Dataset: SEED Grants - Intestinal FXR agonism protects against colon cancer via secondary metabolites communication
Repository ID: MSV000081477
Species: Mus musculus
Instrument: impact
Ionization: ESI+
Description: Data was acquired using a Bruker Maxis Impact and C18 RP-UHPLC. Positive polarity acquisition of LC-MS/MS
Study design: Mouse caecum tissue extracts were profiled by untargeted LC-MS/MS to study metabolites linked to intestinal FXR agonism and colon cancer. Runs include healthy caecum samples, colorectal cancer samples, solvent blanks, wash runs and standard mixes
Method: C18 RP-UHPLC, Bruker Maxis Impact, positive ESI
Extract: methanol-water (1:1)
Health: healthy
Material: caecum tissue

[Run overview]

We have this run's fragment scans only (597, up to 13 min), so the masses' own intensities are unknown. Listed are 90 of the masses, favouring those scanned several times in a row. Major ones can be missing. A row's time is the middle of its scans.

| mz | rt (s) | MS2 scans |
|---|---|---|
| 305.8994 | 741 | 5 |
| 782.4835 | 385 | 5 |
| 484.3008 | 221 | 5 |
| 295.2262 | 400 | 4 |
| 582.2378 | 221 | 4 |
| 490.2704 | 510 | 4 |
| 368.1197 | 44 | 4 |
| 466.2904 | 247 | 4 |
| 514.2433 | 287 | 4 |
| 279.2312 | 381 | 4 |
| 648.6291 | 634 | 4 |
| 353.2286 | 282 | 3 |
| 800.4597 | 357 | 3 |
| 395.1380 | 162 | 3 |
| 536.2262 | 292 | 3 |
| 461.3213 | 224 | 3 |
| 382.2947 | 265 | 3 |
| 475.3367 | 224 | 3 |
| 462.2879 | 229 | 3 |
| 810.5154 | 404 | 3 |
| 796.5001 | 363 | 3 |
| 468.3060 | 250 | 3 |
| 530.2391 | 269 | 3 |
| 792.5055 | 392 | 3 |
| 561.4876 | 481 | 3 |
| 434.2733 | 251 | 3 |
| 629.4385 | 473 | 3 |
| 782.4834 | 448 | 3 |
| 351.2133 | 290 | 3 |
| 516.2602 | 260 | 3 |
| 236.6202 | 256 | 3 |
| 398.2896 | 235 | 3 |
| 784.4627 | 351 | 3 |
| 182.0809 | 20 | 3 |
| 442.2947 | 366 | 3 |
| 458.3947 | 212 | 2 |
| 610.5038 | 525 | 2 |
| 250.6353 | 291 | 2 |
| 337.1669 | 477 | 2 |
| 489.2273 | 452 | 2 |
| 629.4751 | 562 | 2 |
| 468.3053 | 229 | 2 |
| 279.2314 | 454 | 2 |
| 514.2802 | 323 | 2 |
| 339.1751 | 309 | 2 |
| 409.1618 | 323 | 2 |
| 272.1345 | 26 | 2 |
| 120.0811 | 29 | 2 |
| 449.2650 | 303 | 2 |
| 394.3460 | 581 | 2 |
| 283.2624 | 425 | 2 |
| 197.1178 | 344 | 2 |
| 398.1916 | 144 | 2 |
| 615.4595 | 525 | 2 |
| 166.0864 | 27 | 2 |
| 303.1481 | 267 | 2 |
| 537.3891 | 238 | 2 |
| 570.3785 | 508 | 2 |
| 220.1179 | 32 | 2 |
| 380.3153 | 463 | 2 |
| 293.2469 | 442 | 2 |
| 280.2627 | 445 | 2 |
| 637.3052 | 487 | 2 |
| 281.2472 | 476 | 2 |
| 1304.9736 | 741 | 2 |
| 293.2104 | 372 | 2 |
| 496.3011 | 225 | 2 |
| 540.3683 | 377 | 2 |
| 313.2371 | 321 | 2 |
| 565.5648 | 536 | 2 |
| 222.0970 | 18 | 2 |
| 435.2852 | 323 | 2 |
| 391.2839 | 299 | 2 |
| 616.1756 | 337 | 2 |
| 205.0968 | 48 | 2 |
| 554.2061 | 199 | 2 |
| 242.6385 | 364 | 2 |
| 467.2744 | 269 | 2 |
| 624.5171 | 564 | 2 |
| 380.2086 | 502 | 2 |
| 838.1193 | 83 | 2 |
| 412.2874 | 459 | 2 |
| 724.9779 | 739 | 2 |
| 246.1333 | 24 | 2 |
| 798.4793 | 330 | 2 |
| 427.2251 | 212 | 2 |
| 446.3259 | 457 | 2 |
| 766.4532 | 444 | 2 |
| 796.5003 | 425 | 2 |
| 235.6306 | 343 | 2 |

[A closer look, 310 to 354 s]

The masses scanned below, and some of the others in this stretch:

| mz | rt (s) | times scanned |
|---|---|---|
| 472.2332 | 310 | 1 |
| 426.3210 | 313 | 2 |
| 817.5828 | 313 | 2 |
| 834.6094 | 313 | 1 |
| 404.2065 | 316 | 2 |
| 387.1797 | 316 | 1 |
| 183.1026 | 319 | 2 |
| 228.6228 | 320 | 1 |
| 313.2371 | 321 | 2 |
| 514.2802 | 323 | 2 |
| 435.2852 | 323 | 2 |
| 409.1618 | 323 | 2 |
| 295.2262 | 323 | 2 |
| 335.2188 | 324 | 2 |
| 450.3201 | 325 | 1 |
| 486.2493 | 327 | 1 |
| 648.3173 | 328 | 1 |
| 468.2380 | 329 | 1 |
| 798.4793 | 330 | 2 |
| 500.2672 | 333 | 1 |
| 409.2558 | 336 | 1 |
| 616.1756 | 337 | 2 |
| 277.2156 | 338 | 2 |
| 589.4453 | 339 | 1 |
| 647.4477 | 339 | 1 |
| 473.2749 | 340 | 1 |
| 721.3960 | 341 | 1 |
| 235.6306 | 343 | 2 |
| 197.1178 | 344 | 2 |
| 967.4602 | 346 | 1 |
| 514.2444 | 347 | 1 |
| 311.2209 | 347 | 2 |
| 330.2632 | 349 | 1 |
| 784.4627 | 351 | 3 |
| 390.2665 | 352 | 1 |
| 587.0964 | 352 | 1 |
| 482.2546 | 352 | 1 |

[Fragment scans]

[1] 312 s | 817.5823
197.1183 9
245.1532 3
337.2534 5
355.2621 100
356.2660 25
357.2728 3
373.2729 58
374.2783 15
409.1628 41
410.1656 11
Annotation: The ion is C48H81O10+. Class: Steroids and steroid derivatives.
Peak formulas, by exact mass:
  m/z 337.2534 C24H33O+
  m/z 355.2621 C24H35O2+
  m/z 373.2729 C24H37O3+
  m/z 409.1628 C24H25O6+

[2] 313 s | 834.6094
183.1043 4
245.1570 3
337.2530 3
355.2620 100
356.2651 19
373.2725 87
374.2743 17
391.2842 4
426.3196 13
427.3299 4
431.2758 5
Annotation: The ion is C48H84NO10+. Class: Steroids and steroid derivatives.
Peak formulas, by exact mass:
  m/z 355.2620 C24H35O2+
  m/z 373.2725 C24H37O3+
  m/z 426.3196 C24H44NO5+

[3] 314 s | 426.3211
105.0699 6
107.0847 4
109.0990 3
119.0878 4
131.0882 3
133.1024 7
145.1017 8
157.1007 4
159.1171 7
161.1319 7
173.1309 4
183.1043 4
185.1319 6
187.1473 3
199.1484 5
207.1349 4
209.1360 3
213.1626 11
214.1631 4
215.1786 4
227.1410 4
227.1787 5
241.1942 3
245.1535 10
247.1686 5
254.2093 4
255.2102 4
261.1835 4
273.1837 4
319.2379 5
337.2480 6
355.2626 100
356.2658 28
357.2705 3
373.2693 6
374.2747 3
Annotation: cholic acid, CC(CCC(=O)O)C1CCC2C3C(O)CC4CC(O)CCC4(C)C3CC(O)C12C or a close isomer (C24H40O5, [M+NH4]+). Class: Steroids and steroid derivatives.
Possible structures for C24H40O5 [M+NH4]+ (probability):
  cholic acid, CC(CCC(=O)O)C1CCC2C3C(O)CC4CC(O)CCC4(C)C3CC(O)C12C: 0.45
  Muricholic acid, CC(CCC(=O)O)C1CCC2C3C(O)C(O)C4CC(O)CCC4(C)C3CCC12C: 0.10
  CC(CCC(=O)O)C1C(O)CC2C3C(O)CC4CCCCC4(C)C3CC(O)C21C: 0.07
  CC(CCC(=O)O)C1CC(O)C2C3CCC4CC(O)CCC4(C)C3C(O)CC12C: 0.05
  1,3,12-Trihydroxycholan-24-oic acid, CC(CCC(=O)O)C1CCC2C3CCC4CC(O)CC(O)C4(C)C3CC(O)C12C: 0.04
  none of these: 0.29
Peak formulas, by exact mass:
  m/z 105.0699 C8H9+
  m/z 145.1017 C11H13+
  m/z 157.1007 C12H13+
  m/z 159.1171 C12H15+
  m/z 161.1319 C12H17+
  m/z 185.1319 C14H17+
  m/z 199.1484 C15H19+
  m/z 227.1787 C17H23+
  m/z 355.2626 C24H35O2+

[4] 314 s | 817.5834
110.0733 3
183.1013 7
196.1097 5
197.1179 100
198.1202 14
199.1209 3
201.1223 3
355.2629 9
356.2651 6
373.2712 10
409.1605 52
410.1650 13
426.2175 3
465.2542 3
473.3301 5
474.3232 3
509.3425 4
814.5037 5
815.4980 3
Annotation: Elutes with scan 3, and together they fit one molecule, C24H40O5, as [M+NH4]+ there and [2M+H]+ here. That would make the ion C48H81O10+.
Peak formulas, by exact mass:
  m/z 183.1013 C10H15O3+
  m/z 197.1179 C11H17O3+
  m/z 355.2629 C24H35O2+

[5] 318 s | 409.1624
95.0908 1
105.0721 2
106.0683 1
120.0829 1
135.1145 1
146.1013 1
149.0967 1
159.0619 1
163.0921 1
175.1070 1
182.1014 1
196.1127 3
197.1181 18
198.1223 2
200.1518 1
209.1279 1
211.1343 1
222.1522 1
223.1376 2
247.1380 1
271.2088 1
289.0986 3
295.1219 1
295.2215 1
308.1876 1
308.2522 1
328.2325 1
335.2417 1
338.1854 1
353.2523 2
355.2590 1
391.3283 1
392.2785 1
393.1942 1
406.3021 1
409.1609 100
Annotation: Best ion formula, uncertain: C22H26NaO6+. A better scan would help confirm this.
Peak formulas, by exact mass:
  m/z 149.0967 C10H13O+
  m/z 159.0619 C5H12NaO4+
  m/z 197.1181 C11H17O3+
  m/z 409.1609 precursor

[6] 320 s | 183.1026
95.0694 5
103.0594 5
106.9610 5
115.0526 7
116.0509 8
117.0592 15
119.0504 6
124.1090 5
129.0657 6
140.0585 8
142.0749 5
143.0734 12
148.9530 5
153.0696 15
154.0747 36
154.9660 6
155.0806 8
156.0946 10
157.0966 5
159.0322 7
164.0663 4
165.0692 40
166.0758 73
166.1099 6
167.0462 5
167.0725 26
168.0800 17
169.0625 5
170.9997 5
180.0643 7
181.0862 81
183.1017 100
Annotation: Precursor loses NH3 to 166.0758.

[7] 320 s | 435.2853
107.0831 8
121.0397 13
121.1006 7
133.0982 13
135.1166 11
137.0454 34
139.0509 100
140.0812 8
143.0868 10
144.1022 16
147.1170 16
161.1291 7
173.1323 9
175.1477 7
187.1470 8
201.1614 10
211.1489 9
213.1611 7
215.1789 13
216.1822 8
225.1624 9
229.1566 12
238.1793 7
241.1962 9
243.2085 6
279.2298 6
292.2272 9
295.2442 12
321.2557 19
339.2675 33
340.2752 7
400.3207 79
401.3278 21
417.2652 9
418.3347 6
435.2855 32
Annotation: Best ion formula, uncertain: C24H39N2O5+. A better scan would help confirm this.
Peak formulas, by exact mass:
  m/z 121.0397 C6H5N2O+
  m/z 121.1006 C9H13+
  m/z 135.1166 C10H15+
  m/z 137.0454 C4H9O5+
  m/z 139.0509 C6H7N2O2+
  m/z 144.1022 C7H14NO2+
  m/z 147.1170 C11H15+
  m/z 161.1291 C7H17N2O2+
  m/z 173.1323 C13H17+
  m/z 175.1477 C13H19+
  m/z 211.1489 C16H19+
  m/z 215.1789 C16H23+
  m/z 238.1793 C14H24NO2+ loss of C10H15NO3
  m/z 292.2272 C18H30NO2+ loss of C6H9NO3
  m/z 435.2855 precursor

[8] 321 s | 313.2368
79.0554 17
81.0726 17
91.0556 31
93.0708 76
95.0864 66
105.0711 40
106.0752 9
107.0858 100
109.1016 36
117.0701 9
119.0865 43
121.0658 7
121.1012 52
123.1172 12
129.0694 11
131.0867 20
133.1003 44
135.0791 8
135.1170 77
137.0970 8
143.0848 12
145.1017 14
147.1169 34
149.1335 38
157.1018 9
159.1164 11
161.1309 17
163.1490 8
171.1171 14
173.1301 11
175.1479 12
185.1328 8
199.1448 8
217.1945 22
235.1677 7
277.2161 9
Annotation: The ion is C18H33O4+. Another ion of the same compound would help confirm this.
Peak formulas, by exact mass:
  m/z 93.0708 C7H9+
  m/z 95.0864 C7H11+
  m/z 107.0858 C8H11+
  m/z 109.1016 C8H13+
  m/z 117.0701 C9H9+
  m/z 121.1012 C9H13+ loss of C9H20O4
  m/z 123.1172 C9H15+ loss of C9H18O4
  m/z 129.0694 C10H9+
  m/z 133.1003 C10H13+
  m/z 135.1170 C10H15+ loss of C8H18O4
  m/z 137.0970 C9H13O+ loss of C9H20O3
  m/z 143.0848 C11H11+
  m/z 145.1017 C11H13+
  m/z 147.1169 C11H15+
  m/z 149.1335 C11H17+ loss of C7H16O4
  m/z 157.1018 C12H13+
  m/z 159.1164 C12H15+
  m/z 163.1490 C12H19+ loss of C6H14O4
  m/z 171.1171 C13H15+
  m/z 217.1945 C16H25+
  m/z 277.2161 C18H29O2+ loss of 2 H2O

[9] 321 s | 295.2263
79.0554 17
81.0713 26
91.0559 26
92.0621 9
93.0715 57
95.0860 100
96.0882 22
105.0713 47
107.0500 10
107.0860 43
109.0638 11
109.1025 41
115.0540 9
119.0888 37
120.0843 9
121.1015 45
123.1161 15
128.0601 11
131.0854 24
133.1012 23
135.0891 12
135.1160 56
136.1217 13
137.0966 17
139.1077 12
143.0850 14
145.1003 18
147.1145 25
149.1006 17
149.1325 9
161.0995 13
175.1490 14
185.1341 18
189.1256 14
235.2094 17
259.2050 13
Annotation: The ion is C18H31O3+.

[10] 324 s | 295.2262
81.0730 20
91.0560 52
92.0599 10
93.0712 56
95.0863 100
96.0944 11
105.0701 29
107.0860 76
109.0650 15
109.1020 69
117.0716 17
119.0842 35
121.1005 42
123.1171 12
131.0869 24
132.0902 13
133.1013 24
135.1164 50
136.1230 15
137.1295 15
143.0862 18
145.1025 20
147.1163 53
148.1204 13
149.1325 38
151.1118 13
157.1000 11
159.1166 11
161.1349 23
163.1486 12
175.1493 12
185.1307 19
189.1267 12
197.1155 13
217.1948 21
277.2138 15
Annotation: The ion is C18H31O3+.
Peak formulas, by exact mass:
  m/z 95.0863 C7H11+
  m/z 105.0701 C8H9+ loss of C10H22O3
  m/z 107.0860 C8H11+ loss of C10H20O3
  m/z 109.0650 C7H9O+ loss of C11H22O2
  m/z 109.1020 C8H13+ loss of C10H18O3
  m/z 121.1005 C9H13+ loss of C9H18O3
  m/z 123.1171 C9H15+ loss of C9H16O3
  m/z 133.1013 C10H13+ loss of C8H18O3
  m/z 135.1164 C10H15+ loss of C8H16O3
  m/z 143.0862 C11H11+
  m/z 147.1163 C11H15+ loss of C7H16O3
  m/z 149.1325 C11H17+ loss of C7H14O3
  m/z 151.1118 C10H15O+ loss of C8H16O2
  m/z 159.1166 C12H15+
  m/z 163.1486 C12H19+ loss of C6H12O3
  m/z 217.1948 C16H25+ loss of C2H6O3

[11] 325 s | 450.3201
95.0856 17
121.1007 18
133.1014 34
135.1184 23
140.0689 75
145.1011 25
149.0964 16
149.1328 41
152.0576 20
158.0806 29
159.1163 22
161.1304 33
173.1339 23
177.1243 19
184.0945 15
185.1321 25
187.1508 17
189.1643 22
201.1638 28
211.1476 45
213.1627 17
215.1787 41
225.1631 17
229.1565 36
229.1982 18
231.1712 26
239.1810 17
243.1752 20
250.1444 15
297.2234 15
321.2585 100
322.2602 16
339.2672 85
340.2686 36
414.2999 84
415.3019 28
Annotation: Level 3: C26H43NO5 | [M+H]+ | glycodeoxycholic acid or isomer | CC(CCC(=O)NCC(=O)O)C1CCC2C3CCC4CC(O)CCC4(C)C3CC(O)C12C. Class: Steroids and steroid derivatives.
Peak formulas, by exact mass:
  m/z 121.1007 C9H13+
  m/z 133.1014 C10H13+
  m/z 145.1011 C11H13+
  m/z 149.1328 C11H17+
  m/z 158.0806 C7H12NO3+
  m/z 159.1163 C12H15+
  m/z 185.1321 C14H17+
  m/z 189.1643 C14H21+
  m/z 201.1638 C15H21+
  m/z 211.1476 C16H19+
  m/z 215.1787 C16H23+
  m/z 225.1631 C17H21+
  m/z 243.1752 C17H23O+
  m/z 321.2585 C24H33+
  m/z 339.2672 C24H35O+
  m/z 414.2999 C26H40NO3+ loss of 2 H2O

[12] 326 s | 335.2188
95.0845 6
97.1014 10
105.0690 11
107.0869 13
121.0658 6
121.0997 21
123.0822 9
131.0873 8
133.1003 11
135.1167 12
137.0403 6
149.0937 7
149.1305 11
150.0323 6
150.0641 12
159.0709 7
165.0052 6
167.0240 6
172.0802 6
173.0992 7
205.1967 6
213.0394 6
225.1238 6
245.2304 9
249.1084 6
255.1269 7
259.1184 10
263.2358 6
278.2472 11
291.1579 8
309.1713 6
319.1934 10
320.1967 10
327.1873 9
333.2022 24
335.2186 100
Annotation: Best ion formula, uncertain: C18H32NaO4+.

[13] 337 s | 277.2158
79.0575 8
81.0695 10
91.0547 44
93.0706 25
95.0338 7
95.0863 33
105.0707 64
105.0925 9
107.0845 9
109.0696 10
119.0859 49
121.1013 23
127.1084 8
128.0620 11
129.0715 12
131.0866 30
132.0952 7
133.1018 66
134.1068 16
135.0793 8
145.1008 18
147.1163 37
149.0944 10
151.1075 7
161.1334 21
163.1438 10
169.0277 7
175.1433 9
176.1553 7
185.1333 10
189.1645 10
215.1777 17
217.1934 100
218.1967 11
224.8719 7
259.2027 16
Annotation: The ion is C18H29O2+.
Peak formulas, by exact mass:
  m/z 81.0695 C6H9+ loss of C12H20O2
  m/z 91.0547 C7H7+ loss of C11H22O2
  m/z 93.0706 C7H9+ loss of C11H20O2
  m/z 95.0863 C7H11+ loss of C11H18O2
  m/z 105.0707 C8H9+ loss of C10H20O2
  m/z 107.0845 C8H11+ loss of C10H18O2
  m/z 119.0859 C9H11+ loss of C9H18O2
  m/z 121.1013 C9H13+ loss of C9H16O2
  m/z 128.0620 C10H8+•
  m/z 133.1018 C10H13+ loss of C8H16O2
  m/z 145.1008 C11H13+ loss of C7H16O2
  m/z 147.1163 C11H15+ loss of C7H14O2
  m/z 161.1334 C12H17+ loss of C6H12O2
  m/z 189.1645 C14H21+ loss of C4H8O2

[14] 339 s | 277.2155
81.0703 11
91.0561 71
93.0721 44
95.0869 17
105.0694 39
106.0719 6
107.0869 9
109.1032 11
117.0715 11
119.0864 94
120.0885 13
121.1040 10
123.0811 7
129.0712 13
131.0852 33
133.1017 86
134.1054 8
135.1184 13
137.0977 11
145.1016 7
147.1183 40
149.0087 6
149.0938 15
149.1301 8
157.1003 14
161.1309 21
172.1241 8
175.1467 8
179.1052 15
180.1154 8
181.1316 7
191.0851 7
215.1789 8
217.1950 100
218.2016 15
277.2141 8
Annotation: The ion is C18H29O2+.
Peak formulas, by exact mass:
  m/z 81.0703 C6H9+ loss of C12H20O2
  m/z 105.0694 C8H9+ loss of C10H20O2
  m/z 119.0864 C9H11+ loss of C9H18O2
  m/z 123.0811 C8H11O+ loss of C10H18O
  m/z 131.0852 C10H11+ loss of C8H18O2
  m/z 133.1017 C10H13+ loss of C8H16O2
  m/z 145.1016 C11H13+ loss of C7H16O2
  m/z 215.1789 C16H23+ loss of C2H6O2
  m/z 217.1950 C16H25+ loss of C2H4O2
  m/z 277.2141 precursor

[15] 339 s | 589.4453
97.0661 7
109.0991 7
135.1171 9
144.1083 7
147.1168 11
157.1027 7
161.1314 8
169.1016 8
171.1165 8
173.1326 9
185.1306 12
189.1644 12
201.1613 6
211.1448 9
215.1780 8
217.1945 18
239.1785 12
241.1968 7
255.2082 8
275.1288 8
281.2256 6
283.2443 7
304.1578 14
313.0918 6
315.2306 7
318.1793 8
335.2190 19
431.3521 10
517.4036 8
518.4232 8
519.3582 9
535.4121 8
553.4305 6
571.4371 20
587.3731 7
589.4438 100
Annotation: The ion is C36H61O6+.

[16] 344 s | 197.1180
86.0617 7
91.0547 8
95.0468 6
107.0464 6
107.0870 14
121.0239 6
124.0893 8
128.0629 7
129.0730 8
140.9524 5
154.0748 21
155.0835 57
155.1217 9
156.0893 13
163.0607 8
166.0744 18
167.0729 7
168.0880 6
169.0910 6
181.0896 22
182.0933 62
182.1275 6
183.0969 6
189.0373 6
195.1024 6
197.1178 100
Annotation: The ion is C11H17O3+. May be an in-source fragment.

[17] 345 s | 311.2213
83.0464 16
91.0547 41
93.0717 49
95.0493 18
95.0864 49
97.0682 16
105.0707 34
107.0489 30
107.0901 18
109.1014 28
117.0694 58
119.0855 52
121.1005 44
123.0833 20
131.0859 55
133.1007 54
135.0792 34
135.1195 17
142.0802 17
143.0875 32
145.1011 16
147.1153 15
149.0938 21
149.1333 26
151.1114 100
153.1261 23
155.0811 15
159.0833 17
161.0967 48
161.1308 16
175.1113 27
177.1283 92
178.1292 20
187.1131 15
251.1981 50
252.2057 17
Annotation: Best ion formula, uncertain: C18H31O4+. A better scan would help confirm this.
Possible structures for C18H30O4 [M+H]+ (probability):
  COC(=O)C=CC(C)=CCC(O)C(C)=CCCC(C)C(C)O: 0.11
  none of these: 0.89
Peak formulas, by exact mass:
  m/z 91.0547 C7H7+
  m/z 95.0493 C6H7O+
  m/z 95.0864 C7H11+
  m/z 105.0707 C8H9+
  m/z 107.0489 C7H7O+
  m/z 109.1014 C8H13+
  m/z 117.0694 C9H9+
  m/z 119.0855 C9H11+ loss of C9H20O4
  m/z 121.1005 C9H13+ loss of C9H18O4
  m/z 131.0859 C10H11+
  m/z 133.1007 C10H13+ loss of C8H18O4
  m/z 145.1011 C11H13+
  m/z 149.1333 C11H17+ loss of C7H14O4
  m/z 151.1114 C10H15O+ loss of C8H16O3
  m/z 161.0967 C11H13O+
  m/z 177.1283 C12H17O+ loss of C6H14O3

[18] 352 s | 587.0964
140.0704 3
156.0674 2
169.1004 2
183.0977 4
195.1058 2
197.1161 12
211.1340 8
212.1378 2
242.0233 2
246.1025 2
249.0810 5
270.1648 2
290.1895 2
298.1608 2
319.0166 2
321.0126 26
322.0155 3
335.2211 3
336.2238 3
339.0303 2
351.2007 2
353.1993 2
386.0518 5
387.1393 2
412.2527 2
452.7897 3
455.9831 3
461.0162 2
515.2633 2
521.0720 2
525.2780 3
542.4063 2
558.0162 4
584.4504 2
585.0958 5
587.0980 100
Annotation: Fragments with one fitting formula: 169.1004 C13H13+, 140.0704 C7H10NO2+.

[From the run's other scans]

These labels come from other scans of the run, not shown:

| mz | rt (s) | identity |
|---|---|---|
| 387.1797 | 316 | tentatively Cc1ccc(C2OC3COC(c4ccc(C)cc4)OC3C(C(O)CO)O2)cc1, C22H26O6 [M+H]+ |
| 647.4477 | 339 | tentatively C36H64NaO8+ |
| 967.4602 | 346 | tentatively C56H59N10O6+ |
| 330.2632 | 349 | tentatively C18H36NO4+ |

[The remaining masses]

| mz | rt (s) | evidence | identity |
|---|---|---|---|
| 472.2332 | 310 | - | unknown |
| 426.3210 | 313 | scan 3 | cholic acid or an isomer, C24H40O5 [M+NH4]+ |
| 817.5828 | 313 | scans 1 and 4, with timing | probably [2M+H]+ of the molecule that gives 426.3210 (cholic acid or an isomer) |
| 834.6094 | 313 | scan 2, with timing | probably [2M+NH4]+ of the molecule that gives 426.3210 (cholic acid or an isomer) |
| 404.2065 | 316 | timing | probably [M+NH4]+ of the molecule that gives 387.1797 (C22H26O6) |
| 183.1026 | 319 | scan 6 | unknown |
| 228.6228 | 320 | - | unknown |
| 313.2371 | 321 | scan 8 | probably C18H33O4+ |
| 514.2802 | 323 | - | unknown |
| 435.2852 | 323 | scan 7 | tentatively C24H39N2O5+ |
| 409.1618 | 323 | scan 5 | tentatively C22H26NaO6+ |
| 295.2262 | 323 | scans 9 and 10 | probably C18H31O3+ |
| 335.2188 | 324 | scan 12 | tentatively C18H32NaO4+ |
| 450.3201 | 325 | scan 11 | tentatively glycodeoxycholic acid or an isomer, C26H43NO5 [M+H]+ |
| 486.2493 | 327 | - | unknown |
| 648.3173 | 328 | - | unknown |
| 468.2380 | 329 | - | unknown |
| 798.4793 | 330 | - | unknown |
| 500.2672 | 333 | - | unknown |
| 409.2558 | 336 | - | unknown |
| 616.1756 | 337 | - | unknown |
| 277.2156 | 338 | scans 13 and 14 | C18H29O2+ |
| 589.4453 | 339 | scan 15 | probably C36H61O6+ |
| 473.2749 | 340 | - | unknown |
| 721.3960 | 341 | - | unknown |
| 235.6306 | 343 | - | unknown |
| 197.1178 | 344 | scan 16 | probably C11H17O3+ |
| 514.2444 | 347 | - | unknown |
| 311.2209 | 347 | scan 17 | tentatively C18H31O4+ |
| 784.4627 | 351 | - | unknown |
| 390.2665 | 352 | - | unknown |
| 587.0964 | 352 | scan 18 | unknown |
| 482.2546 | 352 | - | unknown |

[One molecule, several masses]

- At 313 s, 3 masses probably come from one molecule, cholic acid or an isomer (C24H40O5): 426.3210 [M+NH4]+, 817.5828 [2M+H]+ and 834.6094 [2M+NH4]+.
- At 316 s, 2 masses probably come from one molecule, tentatively Cc1ccc(C2OC3COC(c4ccc(C)cc4)OC3C(C(O)CO)O2)cc1 (C22H26O6): 387.1797 [M+H]+ and 404.2065 [M+NH4]+.